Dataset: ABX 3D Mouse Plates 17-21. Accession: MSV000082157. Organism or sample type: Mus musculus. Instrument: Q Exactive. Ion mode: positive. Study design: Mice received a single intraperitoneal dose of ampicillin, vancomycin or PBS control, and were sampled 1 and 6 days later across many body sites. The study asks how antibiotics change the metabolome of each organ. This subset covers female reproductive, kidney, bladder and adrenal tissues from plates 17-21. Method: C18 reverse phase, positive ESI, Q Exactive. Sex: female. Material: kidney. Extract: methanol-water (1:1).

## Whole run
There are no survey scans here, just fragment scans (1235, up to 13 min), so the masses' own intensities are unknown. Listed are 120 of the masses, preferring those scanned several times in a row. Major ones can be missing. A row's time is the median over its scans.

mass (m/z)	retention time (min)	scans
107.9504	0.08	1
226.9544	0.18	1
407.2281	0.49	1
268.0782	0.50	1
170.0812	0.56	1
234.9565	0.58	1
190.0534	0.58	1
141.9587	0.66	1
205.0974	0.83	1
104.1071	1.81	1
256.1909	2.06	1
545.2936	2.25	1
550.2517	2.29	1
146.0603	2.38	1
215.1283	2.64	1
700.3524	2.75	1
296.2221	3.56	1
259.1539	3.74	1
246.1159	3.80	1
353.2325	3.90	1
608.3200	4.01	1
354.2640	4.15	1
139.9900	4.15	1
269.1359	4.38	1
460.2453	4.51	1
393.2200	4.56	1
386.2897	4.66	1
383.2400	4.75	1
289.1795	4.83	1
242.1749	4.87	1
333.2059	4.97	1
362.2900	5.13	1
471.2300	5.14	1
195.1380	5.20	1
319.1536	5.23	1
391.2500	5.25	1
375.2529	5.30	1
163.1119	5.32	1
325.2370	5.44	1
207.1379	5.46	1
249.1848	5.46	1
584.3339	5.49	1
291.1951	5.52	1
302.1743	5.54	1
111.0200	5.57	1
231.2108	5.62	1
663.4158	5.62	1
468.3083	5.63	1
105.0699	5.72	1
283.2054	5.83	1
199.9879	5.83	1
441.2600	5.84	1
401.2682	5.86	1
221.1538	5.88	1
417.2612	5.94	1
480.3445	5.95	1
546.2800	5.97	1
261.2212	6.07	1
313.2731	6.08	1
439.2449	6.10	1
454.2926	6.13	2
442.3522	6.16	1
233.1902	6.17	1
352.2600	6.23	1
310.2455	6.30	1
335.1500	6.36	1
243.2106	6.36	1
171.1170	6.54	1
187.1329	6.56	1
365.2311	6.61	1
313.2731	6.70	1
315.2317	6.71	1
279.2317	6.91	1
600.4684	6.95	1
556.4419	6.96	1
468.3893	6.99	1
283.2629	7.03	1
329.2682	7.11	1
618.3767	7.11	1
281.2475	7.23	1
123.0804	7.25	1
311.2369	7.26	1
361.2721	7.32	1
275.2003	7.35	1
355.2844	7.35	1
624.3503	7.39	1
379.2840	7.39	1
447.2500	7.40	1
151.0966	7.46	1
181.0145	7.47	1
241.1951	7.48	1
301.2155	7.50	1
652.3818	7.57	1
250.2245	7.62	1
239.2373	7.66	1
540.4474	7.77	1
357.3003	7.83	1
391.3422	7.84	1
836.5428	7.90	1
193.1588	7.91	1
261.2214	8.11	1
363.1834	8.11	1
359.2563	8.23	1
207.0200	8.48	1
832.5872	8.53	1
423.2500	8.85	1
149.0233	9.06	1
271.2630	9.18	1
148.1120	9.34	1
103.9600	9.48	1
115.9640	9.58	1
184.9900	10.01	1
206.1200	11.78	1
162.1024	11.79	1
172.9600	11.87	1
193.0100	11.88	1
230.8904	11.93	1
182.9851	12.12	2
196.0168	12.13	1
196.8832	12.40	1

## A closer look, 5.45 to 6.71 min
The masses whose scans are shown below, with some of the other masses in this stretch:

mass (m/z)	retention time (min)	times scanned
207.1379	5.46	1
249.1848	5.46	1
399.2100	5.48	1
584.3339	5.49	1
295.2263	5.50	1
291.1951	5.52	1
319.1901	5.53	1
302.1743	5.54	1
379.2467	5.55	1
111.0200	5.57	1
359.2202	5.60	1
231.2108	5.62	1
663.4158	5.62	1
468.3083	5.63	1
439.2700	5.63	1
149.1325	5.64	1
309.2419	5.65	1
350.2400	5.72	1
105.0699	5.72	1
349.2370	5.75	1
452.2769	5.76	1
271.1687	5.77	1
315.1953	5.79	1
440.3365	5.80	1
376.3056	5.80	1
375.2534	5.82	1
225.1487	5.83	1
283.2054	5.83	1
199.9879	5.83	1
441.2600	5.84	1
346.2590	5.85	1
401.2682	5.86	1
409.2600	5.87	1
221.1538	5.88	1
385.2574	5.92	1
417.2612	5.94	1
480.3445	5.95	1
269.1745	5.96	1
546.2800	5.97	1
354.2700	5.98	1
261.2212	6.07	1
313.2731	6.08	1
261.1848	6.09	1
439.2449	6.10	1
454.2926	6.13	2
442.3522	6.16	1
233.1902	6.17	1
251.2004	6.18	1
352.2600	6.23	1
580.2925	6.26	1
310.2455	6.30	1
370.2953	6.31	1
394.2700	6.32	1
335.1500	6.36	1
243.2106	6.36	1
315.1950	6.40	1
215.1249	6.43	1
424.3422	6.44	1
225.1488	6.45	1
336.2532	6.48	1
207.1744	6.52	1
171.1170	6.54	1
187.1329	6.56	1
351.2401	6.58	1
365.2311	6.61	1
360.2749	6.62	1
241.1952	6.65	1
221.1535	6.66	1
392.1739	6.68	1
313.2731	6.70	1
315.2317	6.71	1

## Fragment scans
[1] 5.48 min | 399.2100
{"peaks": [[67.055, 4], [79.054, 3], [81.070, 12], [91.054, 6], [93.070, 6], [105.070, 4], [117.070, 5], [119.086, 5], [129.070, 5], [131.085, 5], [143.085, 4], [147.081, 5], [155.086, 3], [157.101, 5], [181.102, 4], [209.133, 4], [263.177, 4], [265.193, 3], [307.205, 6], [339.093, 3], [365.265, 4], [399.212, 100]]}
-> Best ion formula, uncertain: C23H31N2O2S+. (p = 0.84).
Annotated peaks:
- 67.055: C5H7+
- 79.054: C6H7+
- 81.070: C6H9+
- 91.054: C7H7+
- 93.070: C7H9+
- 105.070: C8H9+
- 117.070: C9H9+
- 119.086: C9H11+
- 129.070: C10H9+
- 131.085: C10H11+
- 143.085: C11H11+
- 147.081: C10H11O+
- 155.086: C12H11+
- 157.101: C12H13+
- 209.133: C16H17+
- 307.205: C22H27O+ loss of CH4N2OS
- 399.212: precursor

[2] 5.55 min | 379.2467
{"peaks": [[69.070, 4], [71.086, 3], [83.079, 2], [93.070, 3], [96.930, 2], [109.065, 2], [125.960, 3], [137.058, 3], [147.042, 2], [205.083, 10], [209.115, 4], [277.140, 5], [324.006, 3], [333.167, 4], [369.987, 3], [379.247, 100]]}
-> By mass alone: 109.065 C7H9O+, 93.070 C7H9+, 71.086 C5H11+, 69.070 C5H9+. Formula: undetermined. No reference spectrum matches.

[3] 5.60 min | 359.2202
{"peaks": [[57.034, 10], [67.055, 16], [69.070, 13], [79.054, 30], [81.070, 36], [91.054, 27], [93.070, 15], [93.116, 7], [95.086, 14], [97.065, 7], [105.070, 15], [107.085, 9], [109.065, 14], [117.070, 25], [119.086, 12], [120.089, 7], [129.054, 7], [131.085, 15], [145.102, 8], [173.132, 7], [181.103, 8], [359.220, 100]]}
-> Best ion formula, uncertain: C20H32NaO4+. (p = 0.74).
Annotated peaks:
- 57.034: C3H5O+
- 67.055: C5H7+
- 69.070: C5H9+
- 79.054: C6H7+
- 81.070: C6H9+
- 91.054: C7H7+
- 93.070: C7H9+
- 95.086: C7H11+
- 97.065: C6H9O+
- 105.070: C8H9+
- 107.085: C8H11+
- 109.065: C7H9O+
- 117.070: C9H9+
- 119.086: C9H11+
- 129.054: C6H9O3+
- 131.085: C10H11+
- 145.102: C11H13+
- 173.132: C13H17+
- 359.220: precursor

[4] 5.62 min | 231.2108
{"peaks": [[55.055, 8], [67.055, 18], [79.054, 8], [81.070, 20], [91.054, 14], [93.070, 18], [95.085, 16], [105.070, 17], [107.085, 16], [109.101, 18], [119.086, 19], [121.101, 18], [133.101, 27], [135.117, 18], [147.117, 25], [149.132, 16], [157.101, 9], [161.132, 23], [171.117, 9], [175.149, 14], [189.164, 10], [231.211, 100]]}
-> Composition C17H27+; not identified further. (p = 1.00).
Annotated peaks:
- 55.055: C4H7+
- 67.055: C5H7+
- 79.054: C6H7+
- 81.070: C6H9+
- 91.054: C7H7+
- 93.070: C7H9+
- 95.085: C7H11+
- 105.070: C8H9+
- 107.085: C8H11+
- 109.101: C8H13+
- 119.086: C9H11+
- 121.101: C9H13+
- 133.101: C10H13+ loss of C7H14
- 135.117: C10H15+ loss of C7H12
- 147.117: C11H15+ loss of C6H12
- 149.132: C11H17+ loss of C6H10
- 161.132: C12H17+ loss of C5H10
- 175.149: C13H19+ loss of C4H8
- 189.164: C14H21+ loss of C3H6
- 231.211: precursor

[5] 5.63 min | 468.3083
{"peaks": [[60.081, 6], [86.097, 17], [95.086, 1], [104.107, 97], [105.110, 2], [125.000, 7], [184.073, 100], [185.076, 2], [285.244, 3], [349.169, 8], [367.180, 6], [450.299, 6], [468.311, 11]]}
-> lysophosphatidylcholine; LPC 14:0; C22H46NO7P; [M+H]+. Branching and the place of the chain on the backbone are not determined.
Annotated peaks:
- 60.081: C3H10N+
- 86.097: C5H12N+
- 104.107: C5H14NO+
- 125.000: C2H6O4P+
- 184.073: C5H15NO4P+
- 450.299: C22H45NO6P+ loss of H2O
- 468.311: precursor

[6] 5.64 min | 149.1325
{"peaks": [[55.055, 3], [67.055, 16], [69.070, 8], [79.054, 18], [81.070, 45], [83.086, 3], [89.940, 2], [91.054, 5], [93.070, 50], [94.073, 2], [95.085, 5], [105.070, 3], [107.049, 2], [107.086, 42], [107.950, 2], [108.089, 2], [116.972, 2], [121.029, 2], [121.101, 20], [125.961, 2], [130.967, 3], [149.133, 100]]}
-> Composition C11H17+; not identified further. (p = 1.00).
Annotated peaks:
- 55.055: C4H7+ loss of C7H10
- 67.055: C5H7+ loss of C6H10
- 69.070: C5H9+ loss of C6H8
- 79.054: C6H7+ loss of C5H10
- 81.070: C6H9+ loss of C5H8
- 83.086: C6H11+ loss of C5H6
- 91.054: C7H7+ loss of C4H10
- 93.070: C7H9+ loss of C4H8
- 95.085: C7H11+ loss of C4H6
- 105.070: C8H9+ loss of C3H8
- 107.086: C8H11+ loss of C3H6
- 121.101: C9H13+ loss of C2H4
- 149.133: precursor

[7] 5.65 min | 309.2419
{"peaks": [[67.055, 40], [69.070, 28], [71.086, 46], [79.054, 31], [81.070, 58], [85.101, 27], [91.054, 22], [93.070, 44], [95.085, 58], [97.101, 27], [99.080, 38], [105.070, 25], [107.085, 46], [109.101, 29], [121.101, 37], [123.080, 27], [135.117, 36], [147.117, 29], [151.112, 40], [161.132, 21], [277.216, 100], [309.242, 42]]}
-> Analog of FA 18:3;O; mass difference +14.0157, +CH2. Formula C19H32O3, [M+H]+. Reads as one more CH2 (methylated form or homolog). The scaffold is a hypothesis.
Annotated peaks:
- 67.055: C5H7+
- 69.070: C5H9+
- 71.086: C5H11+
- 79.054: C6H7+
- 81.070: C6H9+
- 85.101: C6H13+
- 91.054: C7H7+
- 93.070: C7H9+
- 95.085: C7H11+
- 97.101: C7H13+
- 99.080: C6H11O+
- 105.070: C8H9+
- 107.085: C8H11+
- 109.101: C8H13+
- 121.101: C9H13+
- 123.080: C8H11O+
- 135.117: C10H15+
- 147.117: C11H15+
- 151.112: C10H15O+
- 161.132: C12H17+
- 277.216: C18H29O2+ loss of CH4O
- 309.242: precursor

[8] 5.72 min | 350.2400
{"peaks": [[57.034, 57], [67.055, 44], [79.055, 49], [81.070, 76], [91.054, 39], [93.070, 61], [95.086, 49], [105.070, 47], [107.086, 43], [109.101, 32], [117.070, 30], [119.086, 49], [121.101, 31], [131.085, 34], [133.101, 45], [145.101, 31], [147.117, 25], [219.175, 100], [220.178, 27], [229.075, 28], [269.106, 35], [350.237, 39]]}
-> Best ion formula, uncertain: C21H33O4+. What was isolated is the M+1 isotope of that ion. (p = 0.84)

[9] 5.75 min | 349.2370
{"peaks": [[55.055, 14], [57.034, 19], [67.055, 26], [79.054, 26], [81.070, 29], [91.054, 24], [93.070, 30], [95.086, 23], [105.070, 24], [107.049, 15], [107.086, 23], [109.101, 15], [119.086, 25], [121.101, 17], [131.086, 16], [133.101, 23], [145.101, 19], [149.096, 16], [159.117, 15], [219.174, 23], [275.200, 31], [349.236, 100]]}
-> Composition C21H33O4+; not identified further. (p = 1.00).
Annotated peaks:
- 55.055: C4H7+
- 57.034: C3H5O+
- 67.055: C5H7+
- 79.054: C6H7+
- 81.070: C6H9+
- 91.054: C7H7+
- 93.070: C7H9+
- 95.086: C7H11+
- 105.070: C8H9+
- 107.049: C7H7O+
- 107.086: C8H11+
- 109.101: C8H13+
- 119.086: C9H11+
- 121.101: C9H13+
- 131.086: C10H11+
- 133.101: C10H13+
- 145.101: C11H13+
- 149.096: C10H13O+
- 159.117: C12H15+
- 219.174: C15H23O+
- 275.200: C18H27O2+ loss of C3H6O2
- 349.236: precursor

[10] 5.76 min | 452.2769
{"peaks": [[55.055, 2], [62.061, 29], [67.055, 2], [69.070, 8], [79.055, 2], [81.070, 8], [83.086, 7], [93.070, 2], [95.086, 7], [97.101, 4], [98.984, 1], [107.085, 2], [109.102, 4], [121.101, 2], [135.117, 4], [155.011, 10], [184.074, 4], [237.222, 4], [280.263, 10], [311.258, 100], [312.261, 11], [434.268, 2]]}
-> LPE 16:1, C21H42NO7P, [M+H]+; lysophosphatidylethanolamine by its class-specific fragments.
Annotated peaks:
- 62.061: C2H8NO+
- 69.070: C5H9+
- 81.070: C6H9+
- 83.086: C6H11+
- 95.086: C7H11+
- 109.102: C8H13+
- 135.117: C10H15+
- 155.011: C3H8O5P+
- 237.222: C16H29O+
- 280.263: C18H34NO+
- 311.258: C19H35O3+

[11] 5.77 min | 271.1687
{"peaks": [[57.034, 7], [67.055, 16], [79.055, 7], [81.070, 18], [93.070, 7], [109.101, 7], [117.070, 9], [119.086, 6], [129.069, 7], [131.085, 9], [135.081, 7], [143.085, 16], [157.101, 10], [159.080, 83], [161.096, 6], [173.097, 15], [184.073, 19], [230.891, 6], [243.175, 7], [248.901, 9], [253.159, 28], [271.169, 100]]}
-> Composition C18H23O2+; not identified further. (p = 0.99).
Annotated peaks:
- 57.034: C3H5O+
- 67.055: C5H7+
- 79.055: C6H7+
- 81.070: C6H9+
- 93.070: C7H9+
- 109.101: C8H13+
- 117.070: C9H9+
- 119.086: C9H11+
- 129.069: C10H9+
- 131.085: C10H11+
- 135.081: C9H11O+
- 143.085: C11H11+
- 157.101: C12H13+
- 159.080: C11H11O+
- 161.096: C11H13O+
- 173.097: C12H13O+ loss of C6H10O
- 243.175: C17H23O+ loss of CO
- 253.159: C18H21O+ loss of H2O
- 271.169: precursor

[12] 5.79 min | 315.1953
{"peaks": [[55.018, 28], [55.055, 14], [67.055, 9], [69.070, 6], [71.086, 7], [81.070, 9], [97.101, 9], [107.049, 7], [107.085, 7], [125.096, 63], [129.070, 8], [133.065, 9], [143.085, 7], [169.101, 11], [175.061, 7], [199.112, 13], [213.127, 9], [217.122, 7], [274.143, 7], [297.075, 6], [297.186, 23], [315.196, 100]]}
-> Composition C20H27O3+; not identified further. (p = 1.00).
Annotated peaks:
- 55.018: C3H3O+
- 55.055: C4H7+
- 67.055: C5H7+
- 69.070: C5H9+
- 71.086: C5H11+
- 81.070: C6H9+
- 97.101: C7H13+
- 107.049: C7H7O+
- 107.085: C8H11+
- 125.096: C8H13O+
- 129.070: C10H9+
- 133.065: C9H9O+
- 143.085: C11H11+
- 169.101: C13H13+
- 199.112: C14H15O+
- 213.127: C15H17O+
- 217.122: C14H17O2+ loss of C6H10O
- 315.196: precursor
Chance of each structure for C20H28O4 [M+H-H2O]+:
- CCCCCC(=O)C=CC1C=CC(=O)C1CC=CCCCC(=O)O 41%
- something else 59%

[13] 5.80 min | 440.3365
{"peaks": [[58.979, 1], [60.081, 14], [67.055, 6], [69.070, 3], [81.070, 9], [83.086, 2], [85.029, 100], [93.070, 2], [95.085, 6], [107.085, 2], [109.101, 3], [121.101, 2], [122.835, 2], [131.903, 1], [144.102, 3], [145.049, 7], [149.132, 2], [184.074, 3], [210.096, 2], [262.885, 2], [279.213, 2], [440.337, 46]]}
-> Fragments are those of a acylcarnitine. Mass fits CAR 18:2;O, C25H45NO5, as [M+H]+.
Annotated peaks:
- 60.081: C3H10N+
- 67.055: C5H7+
- 81.070: C6H9+
- 85.029: C4H5O2+
- 95.085: C7H11+
- 145.049: C6H9O4+
- 440.337: precursor

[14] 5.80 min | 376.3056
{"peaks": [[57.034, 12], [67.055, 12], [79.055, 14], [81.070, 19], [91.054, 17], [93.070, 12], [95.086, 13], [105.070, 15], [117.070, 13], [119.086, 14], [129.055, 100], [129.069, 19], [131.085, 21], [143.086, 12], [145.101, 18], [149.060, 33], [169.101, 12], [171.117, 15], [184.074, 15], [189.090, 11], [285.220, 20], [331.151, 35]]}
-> Best ion formula, uncertain: C20H42NO5+. This ion alone may not settle the call. (p = 0.80).
Annotated peaks:
- 57.034: C3H5O+
- 67.055: C5H7+
- 79.055: C6H7+
- 81.070: C6H9+
- 91.054: C7H7+
- 93.070: C7H9+
- 95.086: C7H11+
- 105.070: C8H9+
- 117.070: C9H9+
- 119.086: C9H11+
- 129.055: C6H9O3+
- 129.069: C10H9+
- 131.085: C10H11+
- 143.086: C11H11+
- 145.101: C11H13+
- 149.060: C9H9O2+
- 169.101: C13H13+
- 171.117: C13H15+

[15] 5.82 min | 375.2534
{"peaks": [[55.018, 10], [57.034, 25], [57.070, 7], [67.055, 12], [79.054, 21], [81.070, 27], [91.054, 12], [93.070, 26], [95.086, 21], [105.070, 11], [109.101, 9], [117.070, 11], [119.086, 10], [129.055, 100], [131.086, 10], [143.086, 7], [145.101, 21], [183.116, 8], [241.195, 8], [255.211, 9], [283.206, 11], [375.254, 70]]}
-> Composition C23H35O4+; not identified further. (p = 1.00).
Annotated peaks:
- 55.018: C3H3O+
- 57.034: C3H5O+
- 57.070: C4H9+
- 67.055: C5H7+
- 79.054: C6H7+
- 81.070: C6H9+
- 91.054: C7H7+
- 93.070: C7H9+
- 95.086: C7H11+
- 105.070: C8H9+
- 109.101: C8H13+
- 117.070: C9H9+
- 119.086: C9H11+
- 129.055: C6H9O3+
- 131.086: C10H11+
- 143.086: C11H11+
- 145.101: C11H13+
- 183.116: C14H15+
- 241.195: C18H25+
- 255.211: C19H27+
- 283.206: C20H27O+ loss of C3H8O3
- 375.254: precursor

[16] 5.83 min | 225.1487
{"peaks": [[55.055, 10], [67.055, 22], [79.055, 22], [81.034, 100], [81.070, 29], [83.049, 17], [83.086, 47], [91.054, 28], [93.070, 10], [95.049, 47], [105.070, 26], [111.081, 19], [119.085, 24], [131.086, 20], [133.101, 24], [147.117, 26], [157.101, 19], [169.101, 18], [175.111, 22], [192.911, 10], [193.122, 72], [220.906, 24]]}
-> C13H21O3+; most likely C13H20O3 as [M+H]+. No structure assigned. (p = 0.99).
Annotated peaks:
- 55.055: C4H7+
- 67.055: C5H7+
- 79.055: C6H7+
- 81.034: C5H5O+
- 81.070: C6H9+
- 83.049: C5H7O+
- 83.086: C6H11+
- 91.054: C7H7+
- 93.070: C7H9+
- 95.049: C6H7O+
- 105.070: C8H9+
- 111.081: C7H11O+
- 119.085: C9H11+
- 131.086: C10H11+
- 133.101: C10H13+ loss of C3H8O3
- 147.117: C11H15+ loss of C2H6O3
- 157.101: C12H13+
- 175.111: C12H15O+
- 193.122: C12H17O2+ loss of CH4O
Chance of each structure for C13H20O3 [M+H]+:
- methyl 8-(furan-2-yl)octanoate, COC(=O)CCCCCCCc1ccco1 28%
- 1-(furan-2-yl)-6-methoxy-6-methylheptan-3-one, COC(C)(C)CCC(=O)CCc1ccco1 4%
- something else 68%

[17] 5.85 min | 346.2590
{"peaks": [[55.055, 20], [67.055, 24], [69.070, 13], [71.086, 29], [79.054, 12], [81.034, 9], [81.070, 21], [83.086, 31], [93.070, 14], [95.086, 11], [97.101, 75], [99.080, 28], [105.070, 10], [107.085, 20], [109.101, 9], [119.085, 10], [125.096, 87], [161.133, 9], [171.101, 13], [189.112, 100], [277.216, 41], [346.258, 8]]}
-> Composition C18H36NO5+; not identified further. (p = 0.91).
Annotated peaks:
- 55.055: C4H7+
- 67.055: C5H7+
- 69.070: C5H9+
- 71.086: C5H11+
- 79.054: C6H7+
- 81.034: C5H5O+
- 81.070: C6H9+
- 83.086: C6H11+
- 93.070: C7H9+
- 95.086: C7H11+
- 97.101: C7H13+
- 99.080: C6H11O+
- 105.070: C8H9+
- 107.085: C8H11+
- 109.101: C8H13+
- 119.085: C9H11+
- 125.096: C8H13O+
- 161.133: C12H17+
- 171.101: C9H15O3+
- 189.112: C9H17O4+
- 346.258: precursor

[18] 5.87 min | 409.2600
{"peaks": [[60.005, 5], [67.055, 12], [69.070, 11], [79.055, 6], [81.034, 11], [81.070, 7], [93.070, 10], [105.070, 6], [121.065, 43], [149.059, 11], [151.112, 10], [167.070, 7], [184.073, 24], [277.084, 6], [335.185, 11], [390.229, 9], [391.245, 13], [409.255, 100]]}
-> By mass alone: 151.112 C10H15O+, 121.065 C8H9O+, 105.070 C8H9+, 93.070 C7H9+, 81.070 C6H9+, 81.034 C5H5O+, 79.055 C6H7+, 69.070 C5H9+, 67.055 C5H7+. Ranked ion formulas (unconfirmed): C23H37O6+ 0.25. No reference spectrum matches.

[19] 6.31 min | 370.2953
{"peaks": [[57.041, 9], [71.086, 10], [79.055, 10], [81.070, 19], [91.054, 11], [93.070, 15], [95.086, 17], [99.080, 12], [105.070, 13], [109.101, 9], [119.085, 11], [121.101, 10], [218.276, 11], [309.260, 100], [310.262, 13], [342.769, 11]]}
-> Best ion formula, uncertain: C21H40NO4+.

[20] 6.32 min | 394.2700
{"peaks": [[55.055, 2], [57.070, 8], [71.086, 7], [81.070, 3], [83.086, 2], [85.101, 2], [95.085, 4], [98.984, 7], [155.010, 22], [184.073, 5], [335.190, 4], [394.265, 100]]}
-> By mass alone: 95.085 C7H11+, 85.101 C6H13+, 83.086 C6H11+, 81.070 C6H9+, 71.086 C5H11+, 57.070 C4H9+, 55.055 C4H7+. Formula: undetermined. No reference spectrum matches.

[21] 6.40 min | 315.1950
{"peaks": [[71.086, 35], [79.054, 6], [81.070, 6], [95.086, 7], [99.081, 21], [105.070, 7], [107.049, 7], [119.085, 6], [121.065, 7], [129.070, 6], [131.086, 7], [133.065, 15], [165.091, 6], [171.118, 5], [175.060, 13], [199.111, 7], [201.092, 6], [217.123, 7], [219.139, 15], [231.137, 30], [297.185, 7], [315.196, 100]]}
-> Losses from the precursor: H2O to 297.185. By mass alone: 131.086 C10H11+, 129.070 C10H9+, 121.065 C8H9O+, 119.085 C9H11+, 107.049 C7H7O+, 105.070 C8H9+, 99.081 C6H11O+, 95.086 C7H11+, 81.070 C6H9+, 79.054 C6H7+, 71.086 C5H11+. Formula: undetermined. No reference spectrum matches.

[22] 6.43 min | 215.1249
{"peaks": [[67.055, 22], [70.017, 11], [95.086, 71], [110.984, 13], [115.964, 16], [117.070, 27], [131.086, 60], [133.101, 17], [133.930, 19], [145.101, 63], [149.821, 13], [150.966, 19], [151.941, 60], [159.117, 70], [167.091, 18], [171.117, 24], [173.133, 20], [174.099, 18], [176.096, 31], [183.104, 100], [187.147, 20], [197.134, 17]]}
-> Formula: undetermined. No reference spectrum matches.

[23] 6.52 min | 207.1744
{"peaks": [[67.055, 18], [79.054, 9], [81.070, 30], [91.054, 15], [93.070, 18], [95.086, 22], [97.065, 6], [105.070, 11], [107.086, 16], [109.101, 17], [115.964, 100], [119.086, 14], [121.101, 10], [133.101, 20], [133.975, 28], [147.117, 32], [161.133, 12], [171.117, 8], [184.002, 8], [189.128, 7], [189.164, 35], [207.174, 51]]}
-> C14H23O+; most likely C14H22O as [M+H]+. No structure assigned. (p = 0.87).
Annotated peaks:
- 67.055: C5H7+
- 79.054: C6H7+
- 81.070: C6H9+
- 91.054: C7H7+
- 93.070: C7H9+
- 95.086: C7H11+
- 97.065: C6H9O+
- 105.070: C8H9+
- 107.086: C8H11+
- 109.101: C8H13+ loss of C6H10O
- 119.086: C9H11+ loss of C5H12O
- 121.101: C9H13+ loss of C5H10O
- 133.101: C10H13+ loss of C4H10O
- 147.117: C11H15+ loss of C3H8O
- 161.133: C12H17+ loss of C2H6O
- 189.164: C14H21+ loss of H2O
- 207.174: precursor

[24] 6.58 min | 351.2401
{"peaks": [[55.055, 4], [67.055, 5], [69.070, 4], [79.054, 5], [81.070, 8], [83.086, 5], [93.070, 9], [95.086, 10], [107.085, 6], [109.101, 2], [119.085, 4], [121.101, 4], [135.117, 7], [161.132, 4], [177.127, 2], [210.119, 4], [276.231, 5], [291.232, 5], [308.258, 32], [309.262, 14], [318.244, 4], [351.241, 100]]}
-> By mass alone: 161.132 C12H17+, 135.117 C10H15+, 121.101 C9H13+, 119.085 C9H11+, 109.101 C8H13+, 107.085 C8H11+, 95.086 C7H11+, 93.070 C7H9+, 83.086 C6H11+, 81.070 C6H9+, 79.054 C6H7+, 69.070 C5H9+, 67.055 C5H7+, 55.055 C4H7+. Formula: undetermined. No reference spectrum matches.

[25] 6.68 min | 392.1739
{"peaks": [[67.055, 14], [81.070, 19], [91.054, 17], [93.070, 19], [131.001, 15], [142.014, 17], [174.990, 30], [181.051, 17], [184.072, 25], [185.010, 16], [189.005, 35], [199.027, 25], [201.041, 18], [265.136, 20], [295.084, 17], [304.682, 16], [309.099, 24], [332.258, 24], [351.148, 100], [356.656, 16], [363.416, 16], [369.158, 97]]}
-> By mass alone: 142.014 C5H4NO4+, 93.070 C7H9+, 91.054 C7H7+, 81.070 C6H9+. Possible markers: 91.054 (benzyl or tropylium). Formula: undetermined. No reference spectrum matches.

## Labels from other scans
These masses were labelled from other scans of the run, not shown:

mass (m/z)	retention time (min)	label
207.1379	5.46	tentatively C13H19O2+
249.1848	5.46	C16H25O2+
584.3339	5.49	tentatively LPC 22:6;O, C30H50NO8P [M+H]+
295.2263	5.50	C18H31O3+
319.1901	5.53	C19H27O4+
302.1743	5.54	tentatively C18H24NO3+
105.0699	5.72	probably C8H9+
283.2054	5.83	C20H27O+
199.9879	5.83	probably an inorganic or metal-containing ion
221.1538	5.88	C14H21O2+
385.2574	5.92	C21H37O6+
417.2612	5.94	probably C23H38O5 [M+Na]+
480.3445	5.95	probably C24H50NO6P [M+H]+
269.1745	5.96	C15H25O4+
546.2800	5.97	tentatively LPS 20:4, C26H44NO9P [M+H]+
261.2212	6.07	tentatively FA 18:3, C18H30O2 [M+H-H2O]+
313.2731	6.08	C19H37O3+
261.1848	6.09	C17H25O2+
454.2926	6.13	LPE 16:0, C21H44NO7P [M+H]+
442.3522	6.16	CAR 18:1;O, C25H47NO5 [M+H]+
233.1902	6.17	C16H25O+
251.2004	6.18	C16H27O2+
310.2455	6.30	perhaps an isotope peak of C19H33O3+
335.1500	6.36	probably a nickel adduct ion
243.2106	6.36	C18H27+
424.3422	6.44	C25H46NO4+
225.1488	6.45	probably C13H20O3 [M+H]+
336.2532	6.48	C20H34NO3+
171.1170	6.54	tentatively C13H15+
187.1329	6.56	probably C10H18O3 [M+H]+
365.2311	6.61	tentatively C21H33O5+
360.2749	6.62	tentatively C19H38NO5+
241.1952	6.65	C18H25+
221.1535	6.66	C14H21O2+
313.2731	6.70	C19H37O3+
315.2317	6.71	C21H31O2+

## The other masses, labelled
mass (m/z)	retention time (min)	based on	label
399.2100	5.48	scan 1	tentatively C23H31N2O2S+
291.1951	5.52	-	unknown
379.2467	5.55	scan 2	unknown
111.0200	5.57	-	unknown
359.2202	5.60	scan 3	tentatively C20H32NaO4+
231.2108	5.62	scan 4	C17H27+
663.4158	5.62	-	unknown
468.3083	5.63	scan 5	LPC 14:0, C22H46NO7P [M+H]+
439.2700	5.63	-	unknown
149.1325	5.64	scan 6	C11H17+
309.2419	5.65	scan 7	probably C19H32O3 [M+H]+
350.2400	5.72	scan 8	perhaps an isotope peak of C21H33O4+
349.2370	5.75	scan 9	C21H33O4+
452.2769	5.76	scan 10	LPE 16:1, C21H42NO7P [M+H]+
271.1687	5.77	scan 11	C18H23O2+
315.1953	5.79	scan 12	C20H27O3+
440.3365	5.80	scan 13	CAR 18:2;O, C25H45NO5 [M+H]+
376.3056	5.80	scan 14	tentatively C20H42NO5+
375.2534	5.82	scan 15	C23H35O4+
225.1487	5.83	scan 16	probably C13H20O3 [M+H]+
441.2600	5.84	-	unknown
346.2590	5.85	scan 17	C18H36NO5+
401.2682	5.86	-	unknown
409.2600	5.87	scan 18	unknown
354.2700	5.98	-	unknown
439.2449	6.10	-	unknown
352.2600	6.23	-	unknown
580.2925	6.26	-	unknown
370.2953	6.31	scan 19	tentatively C21H40NO4+
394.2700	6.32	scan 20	unknown
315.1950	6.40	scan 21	unknown
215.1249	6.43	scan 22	unknown
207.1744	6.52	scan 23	probably C14H22O [M+H]+
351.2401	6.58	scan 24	unknown
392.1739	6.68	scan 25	unknown